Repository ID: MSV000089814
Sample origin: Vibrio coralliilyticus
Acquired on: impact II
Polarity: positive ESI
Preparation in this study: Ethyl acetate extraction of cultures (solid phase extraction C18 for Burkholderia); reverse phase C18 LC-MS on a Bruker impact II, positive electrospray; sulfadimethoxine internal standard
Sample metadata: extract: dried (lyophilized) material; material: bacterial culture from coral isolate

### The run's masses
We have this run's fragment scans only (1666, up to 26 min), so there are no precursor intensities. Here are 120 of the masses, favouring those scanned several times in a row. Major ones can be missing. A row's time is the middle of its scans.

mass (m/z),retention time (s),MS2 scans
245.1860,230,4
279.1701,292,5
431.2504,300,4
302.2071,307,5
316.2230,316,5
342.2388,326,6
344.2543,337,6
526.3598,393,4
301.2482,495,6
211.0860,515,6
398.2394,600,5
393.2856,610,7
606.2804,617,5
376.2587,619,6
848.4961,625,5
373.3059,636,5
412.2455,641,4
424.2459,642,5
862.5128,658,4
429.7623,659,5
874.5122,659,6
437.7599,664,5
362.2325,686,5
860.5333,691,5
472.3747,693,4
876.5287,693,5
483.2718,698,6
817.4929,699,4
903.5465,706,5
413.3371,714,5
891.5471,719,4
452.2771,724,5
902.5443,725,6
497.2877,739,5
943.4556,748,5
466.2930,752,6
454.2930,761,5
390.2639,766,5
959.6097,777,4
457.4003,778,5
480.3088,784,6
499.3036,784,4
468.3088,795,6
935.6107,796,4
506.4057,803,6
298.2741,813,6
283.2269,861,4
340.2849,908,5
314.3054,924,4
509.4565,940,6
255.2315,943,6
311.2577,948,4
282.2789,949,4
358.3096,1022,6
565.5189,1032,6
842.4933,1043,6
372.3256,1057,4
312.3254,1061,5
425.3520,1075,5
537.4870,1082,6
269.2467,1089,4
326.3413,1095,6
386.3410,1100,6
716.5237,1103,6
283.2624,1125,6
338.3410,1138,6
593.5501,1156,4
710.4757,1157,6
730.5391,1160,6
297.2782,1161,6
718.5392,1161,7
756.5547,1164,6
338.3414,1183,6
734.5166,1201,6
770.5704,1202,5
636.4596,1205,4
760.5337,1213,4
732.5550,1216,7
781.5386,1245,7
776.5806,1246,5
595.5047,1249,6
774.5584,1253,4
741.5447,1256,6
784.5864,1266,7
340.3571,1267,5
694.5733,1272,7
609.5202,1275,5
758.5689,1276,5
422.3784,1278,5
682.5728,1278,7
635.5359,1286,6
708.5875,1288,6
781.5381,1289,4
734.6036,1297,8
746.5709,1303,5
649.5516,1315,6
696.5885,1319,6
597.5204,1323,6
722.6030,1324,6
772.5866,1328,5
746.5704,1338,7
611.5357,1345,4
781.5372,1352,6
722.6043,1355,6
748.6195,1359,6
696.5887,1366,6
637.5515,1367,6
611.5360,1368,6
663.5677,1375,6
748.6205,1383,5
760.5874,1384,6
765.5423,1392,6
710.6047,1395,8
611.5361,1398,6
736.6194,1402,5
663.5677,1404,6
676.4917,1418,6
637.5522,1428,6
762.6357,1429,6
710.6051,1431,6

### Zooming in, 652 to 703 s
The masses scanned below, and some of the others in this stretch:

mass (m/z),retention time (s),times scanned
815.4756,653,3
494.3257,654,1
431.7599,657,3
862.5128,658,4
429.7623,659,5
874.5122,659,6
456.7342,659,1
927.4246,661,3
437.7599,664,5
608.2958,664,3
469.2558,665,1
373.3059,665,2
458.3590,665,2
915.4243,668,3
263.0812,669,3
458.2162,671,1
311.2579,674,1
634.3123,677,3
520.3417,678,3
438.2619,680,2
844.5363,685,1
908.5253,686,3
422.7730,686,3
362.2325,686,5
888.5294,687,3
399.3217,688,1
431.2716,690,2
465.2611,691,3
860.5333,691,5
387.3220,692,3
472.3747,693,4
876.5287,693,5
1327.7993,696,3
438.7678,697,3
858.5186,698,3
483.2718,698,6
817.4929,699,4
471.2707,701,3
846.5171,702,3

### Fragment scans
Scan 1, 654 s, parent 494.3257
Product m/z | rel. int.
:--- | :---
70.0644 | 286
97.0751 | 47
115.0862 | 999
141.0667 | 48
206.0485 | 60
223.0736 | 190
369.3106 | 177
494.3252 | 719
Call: Low-mass fragments fit 115.0862 C5H11N2O+, 70.0644 C4H8N+. Commonly read as 70.0644 (proline immonium), though other structures fit. No confident formula. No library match.

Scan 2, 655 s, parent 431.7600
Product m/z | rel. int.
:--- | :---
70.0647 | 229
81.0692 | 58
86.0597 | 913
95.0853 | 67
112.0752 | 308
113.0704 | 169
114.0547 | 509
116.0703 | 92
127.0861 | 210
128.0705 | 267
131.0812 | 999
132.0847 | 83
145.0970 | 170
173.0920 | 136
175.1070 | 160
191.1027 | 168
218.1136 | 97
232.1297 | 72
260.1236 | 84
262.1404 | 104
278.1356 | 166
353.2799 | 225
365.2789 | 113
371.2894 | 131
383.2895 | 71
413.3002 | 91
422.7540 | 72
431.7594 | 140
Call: Low-mass fragments fit 145.0970 C6H13N2O2+, 131.0812 C5H11N2O2+, 128.0705 C6H10NO2+, 127.0861 C6H11N2O+, 116.0703 C5H10NO2+, 114.0547 C5H8NO2+, 113.0704 C5H9N2O+, 112.0752 C6H10NO+, 95.0853 C7H11+, 86.0597 C4H8NO+, 81.0692 C6H9+, 70.0647 C4H8N+. Commonly read as 70.0647 (proline immonium), though other structures fit. No confident formula. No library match.

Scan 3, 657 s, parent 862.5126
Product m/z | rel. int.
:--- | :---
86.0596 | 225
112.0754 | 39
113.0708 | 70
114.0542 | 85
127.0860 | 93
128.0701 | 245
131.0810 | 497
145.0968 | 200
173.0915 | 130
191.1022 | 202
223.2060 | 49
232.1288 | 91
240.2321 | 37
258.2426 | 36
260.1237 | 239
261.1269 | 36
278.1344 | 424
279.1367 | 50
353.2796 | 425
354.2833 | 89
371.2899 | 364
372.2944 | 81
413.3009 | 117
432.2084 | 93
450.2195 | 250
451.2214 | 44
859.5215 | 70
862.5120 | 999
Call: C39H72N7O14+; most likely C39H71N7O14 as [M+H]+. No structure assigned.
Chance of each structure for C39H71N7O14 [M+H]+: CCCCCCCCCCCCC(O)CC(=O)NC(CCCN(O)C(C)=O)C(=O)NC(CCCN(O)C(C)=O)C(=O)NC(CO)C(=O)NC(CCCN(O)C(C)=O)C(=O)O (in silico) (0.15); something else (0.85)
Peak assignments: 862.5120 = C39H72N7O14+ (precursor); 432.2084 = C17H30N5O8+; 353.2796 = C20H37N2O3+; 258.2426 = C15H32NO2+; 240.2321 = C15H30NO+; 223.2060 = C15H27O+; 191.1022 = C7H15N2O4+; 173.0915 = C7H13N2O3+; 145.0968 = C6H13N2O2+; 131.0810 = C5H11N2O2+; 128.0701 = C6H10NO2+; 127.0860 = C6H11N2O+; 114.0542 = C5H8NO2+; 113.0708 = C5H9N2O+; 112.0754 = C6H10NO+; 86.0596 = C4H8NO+

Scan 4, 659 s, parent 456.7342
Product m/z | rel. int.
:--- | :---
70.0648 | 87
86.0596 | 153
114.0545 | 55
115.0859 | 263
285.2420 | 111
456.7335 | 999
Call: Low-mass fragments fit 115.0859 C5H11N2O+, 114.0545 C5H8NO2+, 86.0596 C4H8NO+, 70.0648 C4H8N+. Commonly read as 70.0648 (proline immonium), though other structures fit. No confident formula. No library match.

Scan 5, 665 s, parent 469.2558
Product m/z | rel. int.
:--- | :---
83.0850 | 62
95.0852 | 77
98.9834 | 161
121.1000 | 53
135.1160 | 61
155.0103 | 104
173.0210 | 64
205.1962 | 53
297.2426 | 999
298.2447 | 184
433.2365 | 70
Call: C21H42O9P+; most likely C21H41O9P as [M+H]+. No structure assigned.
Peak assignments: 297.2426 = C18H33O3+; 173.0210 = C3H10O6P+; 155.0103 = C3H8O5P+; 135.1160 = C10H15+; 121.1000 = C9H13+; 98.9834 = H4O4P+; 95.0852 = C7H11+; 83.0850 = C6H11+

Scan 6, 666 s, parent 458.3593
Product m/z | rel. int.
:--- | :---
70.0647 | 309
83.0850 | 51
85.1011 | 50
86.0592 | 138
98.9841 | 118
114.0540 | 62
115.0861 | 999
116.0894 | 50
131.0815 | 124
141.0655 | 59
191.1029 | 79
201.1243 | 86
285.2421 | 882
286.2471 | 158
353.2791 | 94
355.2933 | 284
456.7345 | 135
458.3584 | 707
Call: Low-mass fragments fit 141.0655 C6H9N2O2+, 115.0861 C5H11N2O+, 114.0540 C5H8NO2+, 86.0592 C4H8NO+, 83.0850 C6H11+, 70.0647 C4H8N+. Commonly read as 70.0647 (proline immonium), though other structures fit. Ranked ion formulas (unconfirmed): C24H48N3O5+ 0.17. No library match.

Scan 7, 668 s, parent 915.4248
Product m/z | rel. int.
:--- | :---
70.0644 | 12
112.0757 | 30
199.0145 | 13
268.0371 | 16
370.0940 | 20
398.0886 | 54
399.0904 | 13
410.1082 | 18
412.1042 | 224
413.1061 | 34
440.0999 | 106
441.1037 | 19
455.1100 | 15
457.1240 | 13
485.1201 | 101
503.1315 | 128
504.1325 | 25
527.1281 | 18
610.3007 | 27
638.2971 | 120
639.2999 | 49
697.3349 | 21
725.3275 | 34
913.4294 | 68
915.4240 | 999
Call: Low-mass fragments fit 112.0757 C6H10NO+, 70.0644 C4H8N+. No confident formula. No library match.

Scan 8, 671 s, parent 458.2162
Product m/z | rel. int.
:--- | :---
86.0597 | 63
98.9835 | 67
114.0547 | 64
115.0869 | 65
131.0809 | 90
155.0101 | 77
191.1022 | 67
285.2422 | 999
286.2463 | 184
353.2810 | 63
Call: Low-mass fragments fit 131.0809 C5H11N2O2+, 115.0869 C5H11N2O+, 114.0547 C5H8NO2+, 86.0597 C4H8NO+. No confident formula. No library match.

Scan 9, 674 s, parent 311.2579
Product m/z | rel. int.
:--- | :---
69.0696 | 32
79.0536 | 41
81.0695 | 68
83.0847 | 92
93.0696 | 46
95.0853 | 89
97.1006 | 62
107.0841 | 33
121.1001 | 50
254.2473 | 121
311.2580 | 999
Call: The ion is C19H35O3+.
Peak assignments: 311.2580 = C19H35O3+ (precursor); 121.1001 = C9H13+; 97.1006 = C7H13+; 95.0853 = C7H11+; 93.0696 = C7H9+; 83.0847 = C6H11+; 81.0695 = C6H9+; 79.0536 = C6H7+; 69.0696 = C5H9+

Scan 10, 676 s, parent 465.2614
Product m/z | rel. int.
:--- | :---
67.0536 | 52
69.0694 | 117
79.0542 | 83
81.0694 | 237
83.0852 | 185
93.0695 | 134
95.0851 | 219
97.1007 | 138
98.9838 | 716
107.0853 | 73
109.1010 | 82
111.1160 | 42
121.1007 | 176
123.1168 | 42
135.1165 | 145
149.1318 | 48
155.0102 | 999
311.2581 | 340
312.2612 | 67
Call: Best ion formula, uncertain: C22H42O8P+.
Peak assignments: 311.2581 = C19H35O3+; 155.0102 = C3H8O5P+; 149.1318 = C11H17+; 135.1165 = C10H15+; 123.1168 = C9H15+; 121.1007 = C9H13+; 111.1160 = C8H15+; 109.1010 = C8H13+; 107.0853 = C8H11+; 98.9838 = H4O4P+; 97.1007 = C7H13+; 95.0851 = C7H11+; 93.0695 = C7H9+; 83.0852 = C6H11+; 81.0694 = C6H9+; 79.0542 = C6H7+; 69.0694 = C5H9+; 67.0536 = C5H7+

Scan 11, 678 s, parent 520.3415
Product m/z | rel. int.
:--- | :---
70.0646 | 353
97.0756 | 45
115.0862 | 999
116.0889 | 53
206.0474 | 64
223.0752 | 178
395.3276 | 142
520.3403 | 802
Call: Low-mass fragments fit 115.0862 C5H11N2O+, 70.0646 C4H8N+. Commonly read as 70.0646 (proline immonium), though other structures fit. No confident formula. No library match.

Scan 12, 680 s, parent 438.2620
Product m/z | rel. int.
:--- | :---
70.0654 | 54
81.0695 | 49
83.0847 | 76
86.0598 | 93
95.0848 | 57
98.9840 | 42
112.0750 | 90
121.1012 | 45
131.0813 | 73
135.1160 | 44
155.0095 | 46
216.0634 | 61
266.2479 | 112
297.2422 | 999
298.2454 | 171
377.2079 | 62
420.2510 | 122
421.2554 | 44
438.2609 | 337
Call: Level 3: LPE 15:1 | C20H40NO7P | [M+H]+.
Peak assignments: 438.2609 = C20H41NO7P+ (precursor); 420.2510 = C20H39NO6P+ (H2O lost); 377.2079 = C18H34O6P+ (C2H7NO lost); 297.2422 = C18H33O3+; 266.2479 = C17H32NO+; 216.0634 = C5H15NO6P+; 155.0095 = C3H8O5P+; 135.1160 = C10H15+; 121.1012 = C9H13+; 112.0750 = C6H10NO+; 98.9840 = H4O4P+; 95.0848 = C7H11+; 86.0598 = C4H8NO+; 83.0847 = C6H11+; 81.0695 = C6H9+; 70.0654 = C4H8N+

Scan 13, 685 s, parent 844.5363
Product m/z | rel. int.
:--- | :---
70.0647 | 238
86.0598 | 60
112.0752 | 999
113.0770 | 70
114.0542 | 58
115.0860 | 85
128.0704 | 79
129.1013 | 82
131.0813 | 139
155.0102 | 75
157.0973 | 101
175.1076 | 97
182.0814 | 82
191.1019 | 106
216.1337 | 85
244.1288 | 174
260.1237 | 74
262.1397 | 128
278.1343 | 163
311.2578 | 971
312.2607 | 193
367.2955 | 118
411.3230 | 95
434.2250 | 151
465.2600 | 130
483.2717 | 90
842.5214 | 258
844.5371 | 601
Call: Low-mass fragments fit 131.0813 C5H11N2O2+, 128.0704 C6H10NO2+, 115.0860 C5H11N2O+, 114.0542 C5H8NO2+, 112.0752 C6H10NO+, 86.0598 C4H8NO+, 70.0647 C4H8N+. Commonly read as 70.0647 (proline immonium), though other structures fit. No confident formula. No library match.

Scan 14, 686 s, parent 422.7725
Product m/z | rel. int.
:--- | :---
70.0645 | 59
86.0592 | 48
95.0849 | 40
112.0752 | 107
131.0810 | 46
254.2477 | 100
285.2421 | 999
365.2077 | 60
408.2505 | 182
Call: Low-mass fragments fit 112.0752 C6H10NO+, 70.0645 C4H8N+. No confident formula. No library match.

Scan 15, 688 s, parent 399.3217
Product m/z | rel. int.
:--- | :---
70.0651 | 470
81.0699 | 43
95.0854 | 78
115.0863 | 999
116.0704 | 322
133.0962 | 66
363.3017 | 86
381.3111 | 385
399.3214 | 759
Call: Level 3: related to FA 16:1 amide of ornithine, with +CH2O (+30.0106 Da). 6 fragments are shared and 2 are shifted. Ion C22H43N2O4+, neutral C22H42N2O4. The link is tentative.
Peak assignments: 399.3214 = C22H43N2O4+ (precursor); 381.3111 = C22H41N2O3+ (H2O lost); 133.0962 = C5H13N2O2+; 116.0704 = C5H10NO2+; 115.0863 = C5H11N2O+; 95.0854 = C7H11+; 81.0699 = C6H9+; 70.0651 = C4H8N+

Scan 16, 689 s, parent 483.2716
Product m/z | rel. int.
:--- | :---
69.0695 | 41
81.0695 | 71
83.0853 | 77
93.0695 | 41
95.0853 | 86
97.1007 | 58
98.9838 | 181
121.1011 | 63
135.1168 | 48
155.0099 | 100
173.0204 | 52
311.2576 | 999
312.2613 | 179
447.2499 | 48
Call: C22H44O9P+; most likely C22H43O9P as [M+H]+. No structure assigned.
Peak assignments: 447.2499 = C22H40O7P+ (2 H2O lost); 311.2576 = C19H35O3+; 173.0204 = C3H10O6P+; 155.0099 = C3H8O5P+; 135.1168 = C10H15+; 121.1011 = C9H13+; 98.9838 = H4O4P+; 97.1007 = C7H13+; 95.0853 = C7H11+; 93.0695 = C7H9+; 83.0853 = C6H11+; 81.0695 = C6H9+; 69.0695 = C5H9+

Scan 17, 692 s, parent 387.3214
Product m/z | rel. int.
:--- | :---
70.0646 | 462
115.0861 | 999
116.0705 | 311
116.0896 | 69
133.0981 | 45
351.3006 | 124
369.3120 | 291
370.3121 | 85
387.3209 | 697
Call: Tentative: 3-hydroxyhexadecanoyl ornithine (C21H42N2O4, [M+H]+), CCCCCCCCCCCCCC(O)CC(=O)NC(CCCN)C(=O)O, or a close isomer. The isomer (3-hydroxypentadecanoyl)lysine fits about as well.
Peak assignments: 387.3209 = C21H43N2O4+ (precursor); 351.3006 = C21H39N2O2+ (2 H2O lost); 116.0705 = C5H10NO2+; 115.0861 = C5H11N2O+; 70.0646 = C4H8N+

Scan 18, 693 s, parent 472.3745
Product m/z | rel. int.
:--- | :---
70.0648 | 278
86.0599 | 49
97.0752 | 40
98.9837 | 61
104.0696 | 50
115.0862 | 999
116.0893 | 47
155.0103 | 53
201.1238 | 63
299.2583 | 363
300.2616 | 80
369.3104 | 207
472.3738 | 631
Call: C25H50N3O5+; most likely C25H49N3O5 as [M+H]+. No structure assigned.
Chance of each structure for C25H49N3O5 [M+H]+: CCCCCCCCCCCCCC(O)CC(=O)NC(CCCN)C(=O)NCCCC(=O)O (in silico) (0.15); something else (0.85)
Peak assignments: 472.3738 = C25H50N3O5+ (precursor); 369.3104 = C21H41N2O3+; 299.2583 = C18H35O3+; 115.0862 = C5H11N2O+; 104.0696 = C4H10NO2+; 97.0752 = C5H9N2+; 86.0599 = C4H8NO+; 70.0648 = C4H8N+

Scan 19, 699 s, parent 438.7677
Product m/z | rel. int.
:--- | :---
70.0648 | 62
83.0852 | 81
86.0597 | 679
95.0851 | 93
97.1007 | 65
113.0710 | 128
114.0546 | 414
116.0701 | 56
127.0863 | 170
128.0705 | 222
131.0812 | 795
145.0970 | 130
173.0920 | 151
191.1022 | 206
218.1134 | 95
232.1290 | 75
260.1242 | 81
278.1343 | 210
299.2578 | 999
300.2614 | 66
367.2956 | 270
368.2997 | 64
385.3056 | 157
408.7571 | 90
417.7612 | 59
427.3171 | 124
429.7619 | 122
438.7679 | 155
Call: Low-mass fragments fit 145.0970 C6H13N2O2+, 131.0812 C5H11N2O2+, 128.0705 C6H10NO2+, 127.0863 C6H11N2O+, 116.0701 C5H10NO2+, 114.0546 C5H8NO2+, 113.0710 C5H9N2O+, 97.1007 C7H13+, 95.0851 C7H11+, 86.0597 C4H8NO+, 83.0852 C6H11+, 70.0648 C4H8N+. No confident formula. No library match.

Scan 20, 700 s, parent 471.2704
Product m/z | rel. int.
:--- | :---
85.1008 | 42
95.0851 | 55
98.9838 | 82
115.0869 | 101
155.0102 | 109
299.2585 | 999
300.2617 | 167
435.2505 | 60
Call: [M+H]+ of LPG 15:0, C21H43O9P.
Peak assignments: 435.2505 = C21H40O7P+ (2 H2O lost); 299.2585 = C18H35O3+; 155.0102 = C3H8O5P+; 98.9838 = H4O4P+; 95.0851 = C7H11+; 85.1008 = C6H13+

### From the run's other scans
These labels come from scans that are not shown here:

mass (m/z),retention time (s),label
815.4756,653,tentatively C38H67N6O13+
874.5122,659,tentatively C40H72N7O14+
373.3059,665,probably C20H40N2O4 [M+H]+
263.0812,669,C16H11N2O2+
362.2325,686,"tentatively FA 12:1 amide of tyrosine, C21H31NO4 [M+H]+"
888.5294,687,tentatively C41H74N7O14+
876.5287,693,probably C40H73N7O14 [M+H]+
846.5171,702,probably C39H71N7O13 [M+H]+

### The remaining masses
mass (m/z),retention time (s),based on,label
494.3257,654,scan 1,unknown
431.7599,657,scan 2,unknown
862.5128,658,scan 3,probably C39H71N7O14 [M+H]+
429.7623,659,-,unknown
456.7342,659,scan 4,unknown
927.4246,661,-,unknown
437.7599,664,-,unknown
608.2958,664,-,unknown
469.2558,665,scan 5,probably C21H41O9P [M+H]+
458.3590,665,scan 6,unknown
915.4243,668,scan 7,unknown
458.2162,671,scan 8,unknown
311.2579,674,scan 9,C19H35O3+
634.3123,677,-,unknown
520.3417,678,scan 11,unknown
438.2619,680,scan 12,"LPE 15:1, C20H40NO7P [M+H]+"
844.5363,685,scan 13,unknown
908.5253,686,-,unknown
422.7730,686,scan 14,unknown
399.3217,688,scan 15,C22H43N2O4+
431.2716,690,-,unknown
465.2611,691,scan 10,tentatively C22H42O8P+
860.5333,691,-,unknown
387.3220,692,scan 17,"tentatively 3-hydroxyhexadecanoyl ornithine or an isomer, C21H42N2O4 [M+H]+"
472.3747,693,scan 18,probably C25H49N3O5 [M+H]+
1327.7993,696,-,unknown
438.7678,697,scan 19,unknown
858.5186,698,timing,probably [M+H-H2O]+ of the molecule that gives 876.5287 (C40H73N7O14)
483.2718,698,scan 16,probably C22H43O9P [M+H]+
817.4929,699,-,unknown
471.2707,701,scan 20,"LPG 15:0, C21H43O9P [M+H]+"

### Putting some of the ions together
- At 693 s, 2 masses probably come from one molecule, C40H73N7O14: 876.5287 [M+H]+ and 858.5186 [M+H-H2O]+.